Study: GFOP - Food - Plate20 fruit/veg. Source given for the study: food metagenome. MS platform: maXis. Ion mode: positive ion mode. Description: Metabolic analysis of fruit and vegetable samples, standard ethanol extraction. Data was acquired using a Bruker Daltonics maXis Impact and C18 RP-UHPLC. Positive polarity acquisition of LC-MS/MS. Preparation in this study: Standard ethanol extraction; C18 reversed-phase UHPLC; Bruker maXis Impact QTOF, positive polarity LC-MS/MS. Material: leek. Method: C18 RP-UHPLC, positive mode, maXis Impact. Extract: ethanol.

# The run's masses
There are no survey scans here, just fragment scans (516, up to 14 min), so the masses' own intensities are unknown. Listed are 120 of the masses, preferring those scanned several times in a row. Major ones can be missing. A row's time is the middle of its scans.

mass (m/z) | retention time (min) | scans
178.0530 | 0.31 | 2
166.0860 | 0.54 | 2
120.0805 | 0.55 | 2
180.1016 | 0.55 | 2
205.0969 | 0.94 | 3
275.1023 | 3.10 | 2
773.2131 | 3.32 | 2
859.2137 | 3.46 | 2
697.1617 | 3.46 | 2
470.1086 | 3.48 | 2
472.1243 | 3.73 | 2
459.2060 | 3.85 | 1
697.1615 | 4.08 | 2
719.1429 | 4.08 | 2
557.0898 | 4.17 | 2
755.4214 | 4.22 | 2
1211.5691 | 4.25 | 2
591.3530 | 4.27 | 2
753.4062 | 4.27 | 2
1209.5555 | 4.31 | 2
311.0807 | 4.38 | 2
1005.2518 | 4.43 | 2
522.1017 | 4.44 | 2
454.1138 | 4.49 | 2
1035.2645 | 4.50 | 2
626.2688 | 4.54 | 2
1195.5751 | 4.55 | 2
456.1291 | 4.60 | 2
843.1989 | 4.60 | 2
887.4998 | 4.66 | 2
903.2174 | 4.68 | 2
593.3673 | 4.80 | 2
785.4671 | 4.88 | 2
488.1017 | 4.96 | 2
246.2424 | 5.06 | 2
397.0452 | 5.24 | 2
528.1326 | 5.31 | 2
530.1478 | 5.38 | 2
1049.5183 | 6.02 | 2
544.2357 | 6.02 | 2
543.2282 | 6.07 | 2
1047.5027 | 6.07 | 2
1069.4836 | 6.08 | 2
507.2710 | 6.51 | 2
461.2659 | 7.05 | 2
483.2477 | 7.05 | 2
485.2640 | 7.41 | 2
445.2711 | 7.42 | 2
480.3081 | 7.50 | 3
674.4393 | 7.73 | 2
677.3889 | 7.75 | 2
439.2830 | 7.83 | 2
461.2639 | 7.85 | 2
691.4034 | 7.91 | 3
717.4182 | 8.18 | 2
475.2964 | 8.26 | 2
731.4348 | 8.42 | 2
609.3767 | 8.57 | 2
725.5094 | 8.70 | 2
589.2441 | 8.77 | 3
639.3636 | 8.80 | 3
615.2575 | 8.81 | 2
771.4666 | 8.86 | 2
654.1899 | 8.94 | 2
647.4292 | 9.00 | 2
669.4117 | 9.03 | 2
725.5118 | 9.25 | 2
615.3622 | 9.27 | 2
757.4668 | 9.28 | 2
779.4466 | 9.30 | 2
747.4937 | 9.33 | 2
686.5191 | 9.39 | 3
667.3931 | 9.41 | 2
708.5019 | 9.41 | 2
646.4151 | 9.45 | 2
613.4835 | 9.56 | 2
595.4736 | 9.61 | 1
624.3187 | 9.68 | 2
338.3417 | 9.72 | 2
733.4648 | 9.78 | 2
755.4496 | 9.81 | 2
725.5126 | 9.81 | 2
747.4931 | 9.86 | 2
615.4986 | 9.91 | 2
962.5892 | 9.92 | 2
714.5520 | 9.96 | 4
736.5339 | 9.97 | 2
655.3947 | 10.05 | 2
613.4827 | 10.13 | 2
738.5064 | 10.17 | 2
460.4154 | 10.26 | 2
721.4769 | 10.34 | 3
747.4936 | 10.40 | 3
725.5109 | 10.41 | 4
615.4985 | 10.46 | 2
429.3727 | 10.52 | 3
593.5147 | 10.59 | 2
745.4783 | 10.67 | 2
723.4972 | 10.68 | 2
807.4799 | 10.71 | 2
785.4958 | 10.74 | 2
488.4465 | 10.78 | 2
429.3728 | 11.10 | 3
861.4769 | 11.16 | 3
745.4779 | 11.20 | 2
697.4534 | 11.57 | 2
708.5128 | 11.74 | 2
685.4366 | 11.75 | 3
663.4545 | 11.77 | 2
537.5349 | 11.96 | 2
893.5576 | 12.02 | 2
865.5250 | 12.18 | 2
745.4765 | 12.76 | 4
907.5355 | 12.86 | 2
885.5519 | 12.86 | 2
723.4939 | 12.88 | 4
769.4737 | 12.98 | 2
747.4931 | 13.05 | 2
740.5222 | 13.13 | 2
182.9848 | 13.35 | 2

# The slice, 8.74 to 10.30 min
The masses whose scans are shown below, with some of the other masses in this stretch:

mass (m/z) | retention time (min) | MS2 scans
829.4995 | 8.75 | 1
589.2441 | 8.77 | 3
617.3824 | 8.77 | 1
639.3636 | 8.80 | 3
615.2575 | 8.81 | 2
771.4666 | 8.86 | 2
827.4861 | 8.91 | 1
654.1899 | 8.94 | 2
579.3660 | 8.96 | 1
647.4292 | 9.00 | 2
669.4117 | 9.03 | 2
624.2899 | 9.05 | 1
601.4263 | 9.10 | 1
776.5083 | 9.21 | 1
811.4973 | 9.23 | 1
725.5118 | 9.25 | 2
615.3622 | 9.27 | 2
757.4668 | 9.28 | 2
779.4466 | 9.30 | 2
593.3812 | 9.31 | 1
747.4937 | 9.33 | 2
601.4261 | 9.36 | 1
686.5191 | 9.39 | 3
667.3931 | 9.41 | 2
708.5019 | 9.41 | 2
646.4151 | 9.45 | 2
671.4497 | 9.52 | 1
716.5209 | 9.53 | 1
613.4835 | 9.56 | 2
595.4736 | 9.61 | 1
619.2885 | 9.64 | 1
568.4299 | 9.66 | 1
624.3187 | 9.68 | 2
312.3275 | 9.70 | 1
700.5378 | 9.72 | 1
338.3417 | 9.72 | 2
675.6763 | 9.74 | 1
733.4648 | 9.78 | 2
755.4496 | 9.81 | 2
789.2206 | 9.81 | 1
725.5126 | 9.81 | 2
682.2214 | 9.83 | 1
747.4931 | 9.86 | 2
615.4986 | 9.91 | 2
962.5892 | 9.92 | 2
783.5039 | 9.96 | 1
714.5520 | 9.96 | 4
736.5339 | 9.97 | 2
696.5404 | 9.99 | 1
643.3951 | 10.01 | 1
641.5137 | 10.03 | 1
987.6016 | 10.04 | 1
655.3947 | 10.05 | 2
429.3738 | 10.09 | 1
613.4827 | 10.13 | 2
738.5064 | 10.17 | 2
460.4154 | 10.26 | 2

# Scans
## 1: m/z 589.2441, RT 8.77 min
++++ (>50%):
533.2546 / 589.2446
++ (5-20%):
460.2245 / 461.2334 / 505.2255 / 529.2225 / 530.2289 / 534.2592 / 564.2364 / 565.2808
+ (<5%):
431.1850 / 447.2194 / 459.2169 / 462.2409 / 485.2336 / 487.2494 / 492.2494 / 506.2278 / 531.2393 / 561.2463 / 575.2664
Ranked ion formulas (unconfirmed): C29H42NaO9S+ 0.13.

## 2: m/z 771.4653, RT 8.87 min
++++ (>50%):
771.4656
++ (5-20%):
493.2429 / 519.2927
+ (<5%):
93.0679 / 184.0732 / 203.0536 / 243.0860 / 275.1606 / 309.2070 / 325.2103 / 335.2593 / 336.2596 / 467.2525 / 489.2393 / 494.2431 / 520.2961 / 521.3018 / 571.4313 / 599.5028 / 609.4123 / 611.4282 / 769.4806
Precursor loses C6H10O5 to 609.4123.

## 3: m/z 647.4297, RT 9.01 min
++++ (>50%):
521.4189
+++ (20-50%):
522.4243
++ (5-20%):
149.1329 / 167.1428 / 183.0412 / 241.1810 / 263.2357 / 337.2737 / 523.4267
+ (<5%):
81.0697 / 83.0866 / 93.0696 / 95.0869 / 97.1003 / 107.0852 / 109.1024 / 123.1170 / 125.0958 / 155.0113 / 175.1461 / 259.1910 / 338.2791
Likely formula C34H63O9P ([M+H]+, ion C34H64O9P+). Estimated probability 0.74.
Peak assignments:
- 149.1329 C11H17+
- 167.1428 C11H19O+
- 183.0412 C5H12O5P+
- 263.2357 C18H31O+
- 337.2737 C21H37O3+
- 521.4189 C32H57O5+
Ranked candidates for C34H63O9P [M+H]+:
- CCCCCC=CCC=CCCCCCCCC(=O)OC(COC(=O)CCCCCCCCCCO)COP(=O)(O)OCC (in silico): 0.11
- CCCCCC=CCC=CCCCCCCCC(=O)OCC(COP(=O)(O)OCC)OC(=O)CCCCCCCCCCO (in silico): 0.05
- not listed: 0.84

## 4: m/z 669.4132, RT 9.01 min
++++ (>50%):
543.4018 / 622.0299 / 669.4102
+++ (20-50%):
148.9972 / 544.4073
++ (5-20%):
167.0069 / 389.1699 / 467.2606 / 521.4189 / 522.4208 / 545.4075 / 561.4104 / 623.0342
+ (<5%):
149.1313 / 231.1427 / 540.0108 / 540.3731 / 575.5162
Elutes with scan 3, and together they fit one molecule, C34H63O9P, as [M+H]+ there and [M+Na]+ here. That would make the ion C34H63NaO9P+.
Peak assignments:
- 148.9972 C2H7NaO4P+
- 167.0069 C2H9NaO5P+
- 389.1699 C16H31NaO7P+
- 561.4104 C32H58NaO6+
- 669.4102 C34H63NaO9P+ precursor

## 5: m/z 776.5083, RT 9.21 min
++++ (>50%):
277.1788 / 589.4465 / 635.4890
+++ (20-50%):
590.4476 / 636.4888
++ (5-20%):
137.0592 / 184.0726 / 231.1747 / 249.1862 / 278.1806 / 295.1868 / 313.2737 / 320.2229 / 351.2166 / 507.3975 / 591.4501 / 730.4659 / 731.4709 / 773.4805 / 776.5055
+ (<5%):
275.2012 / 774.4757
Tentative composition C40H75NO11P+. Estimated probability 0.57.
Peak assignments:
- 137.0592 C8H9O2+
- 184.0726 C5H15NO4P+
- 231.1747 C16H23O+
- 275.2012 C18H27O2+
- 277.1788 C17H25O3+
- 313.2737 C19H37O3+
- 351.2166 C20H31O5+
- 507.3975 C31H56O3P+
- 589.4465 C36H61O6+
- 635.4890 C38H67O7+
- 636.4888 C38H69O5P+•
- 730.4659 C38H69NO10P+ (C2H6O lost)
- 776.5055 C40H75NO11P+ precursor

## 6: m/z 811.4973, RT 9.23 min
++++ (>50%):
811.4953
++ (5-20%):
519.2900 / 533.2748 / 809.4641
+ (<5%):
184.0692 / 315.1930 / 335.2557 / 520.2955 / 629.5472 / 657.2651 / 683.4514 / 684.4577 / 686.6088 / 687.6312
Tentative composition C60H63N2+. Another ion of the same compound would help confirm this.

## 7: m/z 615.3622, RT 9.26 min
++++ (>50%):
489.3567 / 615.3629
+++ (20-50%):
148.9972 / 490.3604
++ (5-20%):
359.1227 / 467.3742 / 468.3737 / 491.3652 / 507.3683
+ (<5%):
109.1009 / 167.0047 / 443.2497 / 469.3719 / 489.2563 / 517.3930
Likely formula C30H57O9P ([M+Na]+, ion C30H57NaO9P+).

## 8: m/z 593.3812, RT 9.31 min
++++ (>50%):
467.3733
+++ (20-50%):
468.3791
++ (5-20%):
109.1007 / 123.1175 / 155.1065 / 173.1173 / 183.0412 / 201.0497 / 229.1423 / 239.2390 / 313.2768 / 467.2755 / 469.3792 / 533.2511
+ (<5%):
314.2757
Elutes with scan 7, and the two masses fit one molecule, C30H57O9P, as [M+Na]+ there and [M+H]+ here. That would make the ion C30H58O9P+.
Peak assignments:
- 109.1007 C8H13+
- 123.1175 C9H15+
- 155.1065 C9H15O2+
- 173.1173 C9H17O3+
- 183.0412 C5H12O5P+
- 229.1423 C12H21O4+
- 467.2755 C22H44O8P+
- 467.3733 C28H51O5+
Ranked candidates for C30H57O9P [M+H]+:
- CCCCCCCCCCCCCCCC(=O)OCC(COP(=O)(O)OCC)OC(=O)CCCCCCCC=O (in silico): 0.20
- not listed: 0.80

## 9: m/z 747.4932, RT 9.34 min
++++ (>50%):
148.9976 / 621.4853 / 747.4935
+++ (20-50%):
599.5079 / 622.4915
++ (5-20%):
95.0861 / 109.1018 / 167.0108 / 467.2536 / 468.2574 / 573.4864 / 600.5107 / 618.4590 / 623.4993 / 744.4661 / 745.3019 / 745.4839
Likely formula C41H73O8P ([M+Na]+, ion C41H73NaO8P+). Estimated probability 0.98. Class: Glycerophospholipids.
Peak assignments:
- 95.0861 C7H11+
- 109.1018 C8H13+
- 148.9976 C2H7NaO4P+
- 623.4993 C39H68NaO4+
- 747.4935 C41H73NaO8P+ precursor

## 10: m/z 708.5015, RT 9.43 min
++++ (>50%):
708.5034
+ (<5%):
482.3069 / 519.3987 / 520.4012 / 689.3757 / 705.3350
The ion is C38H71NNaO9+. Another ion of the same compound would help confirm this.

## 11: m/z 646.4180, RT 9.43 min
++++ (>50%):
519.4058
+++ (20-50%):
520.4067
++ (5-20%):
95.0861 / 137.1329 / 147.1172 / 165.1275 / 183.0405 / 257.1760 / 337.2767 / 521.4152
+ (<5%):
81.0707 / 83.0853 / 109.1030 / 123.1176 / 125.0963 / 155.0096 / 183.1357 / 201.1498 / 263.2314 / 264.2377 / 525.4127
Low-mass fragments fit 165.1275 C11H17O+, 147.1172 C11H15+, 137.1329 C10H17+.

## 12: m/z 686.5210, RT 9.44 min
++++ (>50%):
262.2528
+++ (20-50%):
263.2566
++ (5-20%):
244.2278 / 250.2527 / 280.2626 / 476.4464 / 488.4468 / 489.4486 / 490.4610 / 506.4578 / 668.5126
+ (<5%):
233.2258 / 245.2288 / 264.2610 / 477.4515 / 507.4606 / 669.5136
Tentatively the lipid HexCer 32:2;O3 (C38H71NO9, [M+H]+). Estimated probability 0.62.
Peak assignments:
- 250.2527 C17H32N+
- 262.2528 C18H32N+
- 280.2626 C18H34NO+
- 476.4464 C31H58NO2+
- 488.4468 C32H58NO2+
- 490.4610 C32H60NO2+
- 506.4578 C32H60NO3+

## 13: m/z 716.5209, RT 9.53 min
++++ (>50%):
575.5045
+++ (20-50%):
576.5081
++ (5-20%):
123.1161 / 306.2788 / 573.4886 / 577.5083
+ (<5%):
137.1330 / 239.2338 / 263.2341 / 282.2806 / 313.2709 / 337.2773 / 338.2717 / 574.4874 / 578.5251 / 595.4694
Lipid: PE 34:2 (C39H74NO8P, [M+H]+). Only the total of carbons and double bonds is known.
Peak assignments:
- 123.1161 C9H15+
- 306.2788 C20H36NO+
- 573.4886 C37H65O4+
- 575.5045 C37H67O4+

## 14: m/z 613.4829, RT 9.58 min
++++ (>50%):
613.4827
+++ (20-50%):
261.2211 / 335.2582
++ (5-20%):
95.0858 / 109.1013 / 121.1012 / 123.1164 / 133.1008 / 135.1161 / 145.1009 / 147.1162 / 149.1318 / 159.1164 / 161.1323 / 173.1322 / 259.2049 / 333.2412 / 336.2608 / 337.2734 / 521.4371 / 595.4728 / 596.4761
The ion is C39H65O5+. Estimated probability 1.00. Class: Glycerolipids.
Peak assignments:
- 95.0858 C7H11+
- 109.1013 C8H13+
- 121.1012 C9H13+
- 123.1164 C9H15+
- 133.1008 C10H13+
- 135.1161 C10H15+
- 145.1009 C11H13+
- 147.1162 C11H15+
- 149.1318 C11H17+
- 159.1164 C12H15+
- 161.1323 C12H17+
- 173.1322 C13H17+
- 259.2049 C18H27O+
- 261.2211 C18H29O+
- 333.2412 C21H33O3+
- 335.2582 C21H35O3+
- 337.2734 C21H37O3+
- 595.4728 C39H63O4+ (H2O lost)
- 613.4827 C39H65O5+ precursor

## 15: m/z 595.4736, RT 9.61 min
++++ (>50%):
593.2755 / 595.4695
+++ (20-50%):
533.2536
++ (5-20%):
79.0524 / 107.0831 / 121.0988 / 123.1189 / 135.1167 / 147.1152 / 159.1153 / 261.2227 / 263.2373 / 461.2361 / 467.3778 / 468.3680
Tentative composition C39H63O4+.

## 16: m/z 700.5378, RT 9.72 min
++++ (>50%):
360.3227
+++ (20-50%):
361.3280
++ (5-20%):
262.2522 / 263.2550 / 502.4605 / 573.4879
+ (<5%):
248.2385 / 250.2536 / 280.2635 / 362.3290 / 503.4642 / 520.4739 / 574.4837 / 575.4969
Likely formula C39H73NO9 ([M+H]+, ion C39H74NO9+). Estimated probability 0.90.
Peak assignments:
- 250.2536 C17H32N+
- 262.2522 C18H32N+
- 502.4605 C33H60NO2+
- 573.4879 C37H65O4+

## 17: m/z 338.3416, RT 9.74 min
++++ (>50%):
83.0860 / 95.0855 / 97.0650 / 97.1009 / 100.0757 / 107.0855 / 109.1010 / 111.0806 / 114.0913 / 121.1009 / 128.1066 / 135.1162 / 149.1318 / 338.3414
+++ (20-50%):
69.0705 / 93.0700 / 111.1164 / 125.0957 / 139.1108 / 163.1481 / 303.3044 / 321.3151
The ion is C22H44NO+. Estimated probability 1.00. Class: Fatty Acyls.
Peak assignments:
- 69.0705 C5H9+
- 83.0860 C6H11+
- 93.0700 C7H9+
- 95.0855 C7H11+
- 97.0650 C6H9O+
- 97.1009 C7H13+
- 100.0757 C5H10NO+
- 107.0855 C8H11+
- 109.1010 C8H13+
- 111.0806 C7H11O+
- 111.1164 C8H15+
- 114.0913 C6H12NO+
- 121.1009 C9H13+
- 125.0957 C8H13O+
- 128.1066 C7H14NO+
- 135.1162 C10H15+
- 139.1108 C9H15O+
- 149.1318 C11H17+
- 163.1481 C12H19+
- 303.3044 C22H39+ (H2O + NH3 lost)
- 321.3151 C22H41O+ (NH3 lost)
- 338.3414 C22H44NO+ precursor

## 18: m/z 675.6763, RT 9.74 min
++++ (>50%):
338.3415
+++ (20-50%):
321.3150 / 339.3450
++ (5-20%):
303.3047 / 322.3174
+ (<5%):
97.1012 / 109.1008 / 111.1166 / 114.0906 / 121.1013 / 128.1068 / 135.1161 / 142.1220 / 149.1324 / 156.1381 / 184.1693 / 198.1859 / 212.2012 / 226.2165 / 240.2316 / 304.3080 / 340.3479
The ion is C44H87N2O2+. Estimated probability 0.99. Class: Fatty Acyls.
Peak assignments:
- 303.3047 C22H39+
- 321.3150 C22H41O+
- 338.3415 C22H44NO+

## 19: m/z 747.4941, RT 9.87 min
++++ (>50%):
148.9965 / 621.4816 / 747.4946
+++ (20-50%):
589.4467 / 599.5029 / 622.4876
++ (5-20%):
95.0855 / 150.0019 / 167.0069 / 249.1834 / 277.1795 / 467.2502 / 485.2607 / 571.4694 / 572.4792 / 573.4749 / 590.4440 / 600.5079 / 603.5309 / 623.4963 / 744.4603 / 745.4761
Likely formula C41H73O8P ([M+Na]+, ion C41H73NaO8P+). Estimated probability 0.96.
Peak assignments:
- 95.0855 C7H11+
- 148.9965 C2H7NaO4P+
- 167.0069 C2H9NaO5P+
- 249.1834 C16H25O2+
- 277.1795 C17H25O3+
- 572.4792 C37H64O4+•
- 599.5029 C39H67O4+
- 747.4946 C41H73NaO8P+ precursor

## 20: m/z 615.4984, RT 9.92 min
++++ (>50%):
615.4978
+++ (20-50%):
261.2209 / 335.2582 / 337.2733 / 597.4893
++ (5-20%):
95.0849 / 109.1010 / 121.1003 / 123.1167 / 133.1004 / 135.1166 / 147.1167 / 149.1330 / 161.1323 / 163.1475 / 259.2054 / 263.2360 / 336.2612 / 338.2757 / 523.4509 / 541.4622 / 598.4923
The ion is C39H67O5+. Estimated probability 1.00.
Peak assignments:
- 95.0849 C7H11+
- 109.1010 C8H13+
- 121.1003 C9H13+
- 123.1167 C9H15+
- 133.1004 C10H13+
- 135.1166 C10H15+
- 147.1167 C11H15+
- 149.1330 C11H17+
- 161.1323 C12H17+
- 163.1475 C12H19+
- 259.2054 C18H27O+
- 261.2209 C18H29O+
- 263.2360 C18H31O+
- 335.2582 C21H35O3+
- 337.2733 C21H37O3+
- 523.4509 C36H59O2+ (C3H8O3 lost)
- 541.4622 C36H61O3+ (C3H6O2 lost)
- 597.4893 C39H65O4+ (H2O lost)
- 615.4978 C39H67O5+ precursor

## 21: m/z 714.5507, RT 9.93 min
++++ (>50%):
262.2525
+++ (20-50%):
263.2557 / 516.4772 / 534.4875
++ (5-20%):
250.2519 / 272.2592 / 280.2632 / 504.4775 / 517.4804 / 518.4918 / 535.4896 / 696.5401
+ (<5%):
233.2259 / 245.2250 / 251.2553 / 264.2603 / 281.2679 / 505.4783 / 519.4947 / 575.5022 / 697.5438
Tentatively the lipid HexCer 34:2;O3 (C40H75NO9, [M+H]+). Estimated probability 0.53.
Peak assignments:
- 250.2519 C17H32N+
- 262.2525 C18H32N+
- 280.2632 C18H34NO+
- 504.4775 C33H62NO2+
- 516.4772 C34H62NO2+
- 518.4918 C34H64NO2+
- 534.4875 C34H64NO3+
- 696.5401 C40H74NO8+ (H2O lost)

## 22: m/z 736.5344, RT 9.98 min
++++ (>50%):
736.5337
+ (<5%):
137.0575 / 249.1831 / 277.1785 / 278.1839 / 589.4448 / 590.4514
Elutes with scan 21, and the two masses fit one molecule, C40H75NO9, as [M+H]+ there and [M+Na]+ here. Tentatively the lipid HexCer 34:2;O3 (C40H75NO9, [M+Na]+). Another ion of the same compound would help confirm this. Estimated probability 0.87.
Peak assignments:
- 137.0575 C6H10NaO2+
- 249.1831 C14H26NaO2+
- 277.1785 C17H25O3+
- 589.4448 C34H62NaO6+
- 736.5337 C40H75NNaO9+ precursor

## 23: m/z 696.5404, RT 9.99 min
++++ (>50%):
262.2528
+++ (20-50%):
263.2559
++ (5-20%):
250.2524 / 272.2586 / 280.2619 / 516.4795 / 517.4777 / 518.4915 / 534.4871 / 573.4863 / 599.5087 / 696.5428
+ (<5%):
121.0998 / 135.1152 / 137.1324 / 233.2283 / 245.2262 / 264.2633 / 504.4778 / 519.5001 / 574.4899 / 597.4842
Comes out with scan 21, and together they fit one molecule, C40H75NO9, as [M+H]+ there and [M+H-H2O]+ here. The ion is then C40H74NO8+.
Peak assignments:
- 250.2524 C17H32N+
- 262.2528 C18H32N+
- 272.2586 C16H34NO2+
- 280.2619 C18H34NO+
- 504.4778 C33H62NO2+
- 517.4777 C38H61+
- 518.4915 C34H64NO2+
- 534.4871 C34H64NO3+
- 573.4863 C37H65O4+
- 696.5428 C40H74NO8+ precursor

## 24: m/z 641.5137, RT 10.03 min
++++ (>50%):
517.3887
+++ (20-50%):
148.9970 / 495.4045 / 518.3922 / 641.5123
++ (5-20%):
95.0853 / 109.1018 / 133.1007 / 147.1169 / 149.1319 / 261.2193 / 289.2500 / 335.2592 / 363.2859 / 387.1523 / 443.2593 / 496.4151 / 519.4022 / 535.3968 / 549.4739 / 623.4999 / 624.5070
Tentative composition C41H69O5+.
Peak assignments:
- 95.0853 C7H11+
- 109.1018 C8H13+
- 133.1007 C10H13+
- 147.1169 C11H15+
- 149.1319 C11H17+
- 495.4045 C30H55O5+
- 517.3887 C32H53O5+
- 519.4022 C32H55O5+
- 623.4999 C41H67O4+ (H2O lost)
- 641.5123 C41H69O5+ precursor

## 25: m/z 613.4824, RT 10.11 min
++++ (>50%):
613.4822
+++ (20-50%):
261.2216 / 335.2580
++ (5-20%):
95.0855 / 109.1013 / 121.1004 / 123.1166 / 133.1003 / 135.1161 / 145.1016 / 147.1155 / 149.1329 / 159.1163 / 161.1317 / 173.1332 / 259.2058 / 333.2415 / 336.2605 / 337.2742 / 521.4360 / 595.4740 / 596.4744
Likely formula C39H64O5 ([M+H]+, ion C39H65O5+). Estimated probability 0.94. Class: Glycerolipids.
Peak assignments:
- 95.0855 C7H11+
- 109.1013 C8H13+
- 121.1004 C9H13+
- 123.1166 C9H15+
- 133.1003 C10H13+
- 135.1161 C10H15+
- 145.1016 C11H13+
- 149.1329 C11H17+
- 159.1163 C12H15+
- 161.1317 C12H17+
- 259.2058 C18H27O+
- 261.2216 C18H29O+
- 333.2415 C21H33O3+
- 335.2580 C21H35O3+
- 337.2742 C21H37O3+
- 521.4360 C36H57O2+ (C3H8O3 lost)
- 613.4822 C39H65O5+ precursor

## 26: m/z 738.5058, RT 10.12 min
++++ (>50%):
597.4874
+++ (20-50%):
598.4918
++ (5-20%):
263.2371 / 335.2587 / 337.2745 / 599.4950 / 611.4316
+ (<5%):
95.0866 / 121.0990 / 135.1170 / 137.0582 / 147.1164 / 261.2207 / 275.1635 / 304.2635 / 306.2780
Level 3: PE 36:5 | C41H72NO8P | [M+H]+.
Peak assignments:
- 263.2371 C18H31O+
- 275.1635 C17H23O3+
- 306.2780 C20H36NO+
- 335.2587 C21H35O3+
- 337.2745 C21H37O3+
- 597.4874 C39H65O4+

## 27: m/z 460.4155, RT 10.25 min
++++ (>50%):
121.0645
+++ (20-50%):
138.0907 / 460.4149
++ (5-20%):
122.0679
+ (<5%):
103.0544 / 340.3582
Likely N-Docosanoyltyramine, CCCCCCCCCCCCCCCCCCCCCC(=O)NCCc1ccc(O)cc1 or a close isomer (C30H53NO2, [M+H]+). Estimated probability 0.83.
Peak assignments:
- 121.0645 C8H9O+
- 138.0907 C8H12NO+
- 460.4149 C30H54NO2+ precursor
Ranked candidates for C30H53NO2 [M+H]+:
- N-Docosanoyltyramine, CCCCCCCCCCCCCCCCCCCCCC(=O)NCCc1ccc(O)cc1: 0.50
- not listed: 0.50

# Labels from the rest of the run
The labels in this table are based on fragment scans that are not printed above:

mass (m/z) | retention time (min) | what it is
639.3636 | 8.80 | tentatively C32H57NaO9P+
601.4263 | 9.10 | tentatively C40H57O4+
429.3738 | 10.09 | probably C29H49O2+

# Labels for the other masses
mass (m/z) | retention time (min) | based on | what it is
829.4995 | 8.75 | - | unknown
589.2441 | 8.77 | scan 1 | unknown
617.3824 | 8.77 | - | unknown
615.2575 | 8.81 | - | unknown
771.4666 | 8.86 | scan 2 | unknown
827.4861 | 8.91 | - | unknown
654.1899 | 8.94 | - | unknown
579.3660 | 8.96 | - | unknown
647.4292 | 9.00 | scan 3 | probably C34H63O9P [M+H]+
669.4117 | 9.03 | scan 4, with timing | probably [M+Na]+ of the molecule that gives 647.4292 (C34H63O9P)
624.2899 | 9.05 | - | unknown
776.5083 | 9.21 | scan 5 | tentatively C40H75NO11P+
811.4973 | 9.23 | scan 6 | tentatively C60H63N2+
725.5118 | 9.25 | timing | probably [M+H]+ of the molecule that gives 747.4937 (C41H73O8P)
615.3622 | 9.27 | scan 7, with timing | probably [M+Na]+ of the molecule that gives 593.3812 (C30H57O9P)
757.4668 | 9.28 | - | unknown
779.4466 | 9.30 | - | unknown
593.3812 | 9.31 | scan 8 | probably C30H57O9P [M+H]+
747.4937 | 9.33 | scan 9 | probably C41H73O8P [M+Na]+
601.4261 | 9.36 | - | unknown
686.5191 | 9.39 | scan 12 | tentatively HexCer 32:2;O3, C38H71NO9 [M+H]+
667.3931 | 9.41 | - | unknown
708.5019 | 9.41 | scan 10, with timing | probably [M+Na]+ of the molecule that gives 686.5191 (tentatively HexCer 32:2;O3)
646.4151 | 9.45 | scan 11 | unknown
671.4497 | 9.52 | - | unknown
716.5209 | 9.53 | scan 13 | PE 34:2, C39H74NO8P [M+H]+
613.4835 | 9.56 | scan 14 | C39H65O5+
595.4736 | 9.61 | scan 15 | tentatively C39H63O4+
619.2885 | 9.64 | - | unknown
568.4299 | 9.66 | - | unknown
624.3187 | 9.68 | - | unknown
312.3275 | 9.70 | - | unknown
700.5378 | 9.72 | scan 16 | probably C39H73NO9 [M+H]+
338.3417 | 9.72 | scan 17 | C22H44NO+
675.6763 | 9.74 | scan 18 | C44H87N2O2+
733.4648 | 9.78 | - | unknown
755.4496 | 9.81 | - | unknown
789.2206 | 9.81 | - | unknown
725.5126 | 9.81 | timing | probably [M+H]+ of the molecule that gives 747.4931 (C41H73O8P)
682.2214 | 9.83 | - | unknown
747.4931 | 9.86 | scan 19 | probably C41H73O8P [M+Na]+
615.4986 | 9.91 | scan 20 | C39H67O5+
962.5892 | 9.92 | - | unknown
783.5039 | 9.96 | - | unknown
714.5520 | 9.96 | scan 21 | tentatively HexCer 34:2;O3, C40H75NO9 [M+H]+
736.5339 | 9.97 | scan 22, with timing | probably [M+Na]+ of the molecule that gives 714.5520 (tentatively HexCer 34:2;O3)
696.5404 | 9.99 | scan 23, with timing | probably [M+H-H2O]+ of the molecule that gives 714.5520 (tentatively HexCer 34:2;O3)
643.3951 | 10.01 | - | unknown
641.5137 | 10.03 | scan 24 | tentatively C41H69O5+
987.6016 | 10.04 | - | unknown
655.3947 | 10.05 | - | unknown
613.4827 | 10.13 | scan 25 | probably C39H64O5 [M+H]+
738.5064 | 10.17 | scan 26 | PE 36:5, C41H72NO8P [M+H]+
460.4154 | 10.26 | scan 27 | likely N-Docosanoyltyramine or an isomer, C30H53NO2 [M+H]+

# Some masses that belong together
- At 9.00 min, 2 masses probably come from one molecule, C34H63O9P: 647.4292 [M+H]+ and 669.4117 [M+Na]+.
- At 9.31 min, 2 masses probably come from one molecule, C30H57O9P: 593.3812 [M+H]+ and 615.3622 [M+Na]+.
- At 9.33 min, 2 masses probably come from one molecule, C41H73O8P: 747.4937 [M+Na]+ and 725.5118 [M+H]+.
- At 9.39 min, 2 masses probably come from one molecule, tentatively HexCer 32:2;O3 (C38H71NO9): 686.5191 [M+H]+ and 708.5019 [M+Na]+.
- At 9.86 min, 2 masses probably come from one molecule, C41H73O8P: 747.4931 [M+Na]+ and 725.5126 [M+H]+.
- At 9.96 min, 3 masses probably come from one molecule, tentatively HexCer 34:2;O3 (C40H75NO9): 714.5520 [M+H]+, 736.5339 [M+Na]+ and 696.5404 [M+H-H2O]+.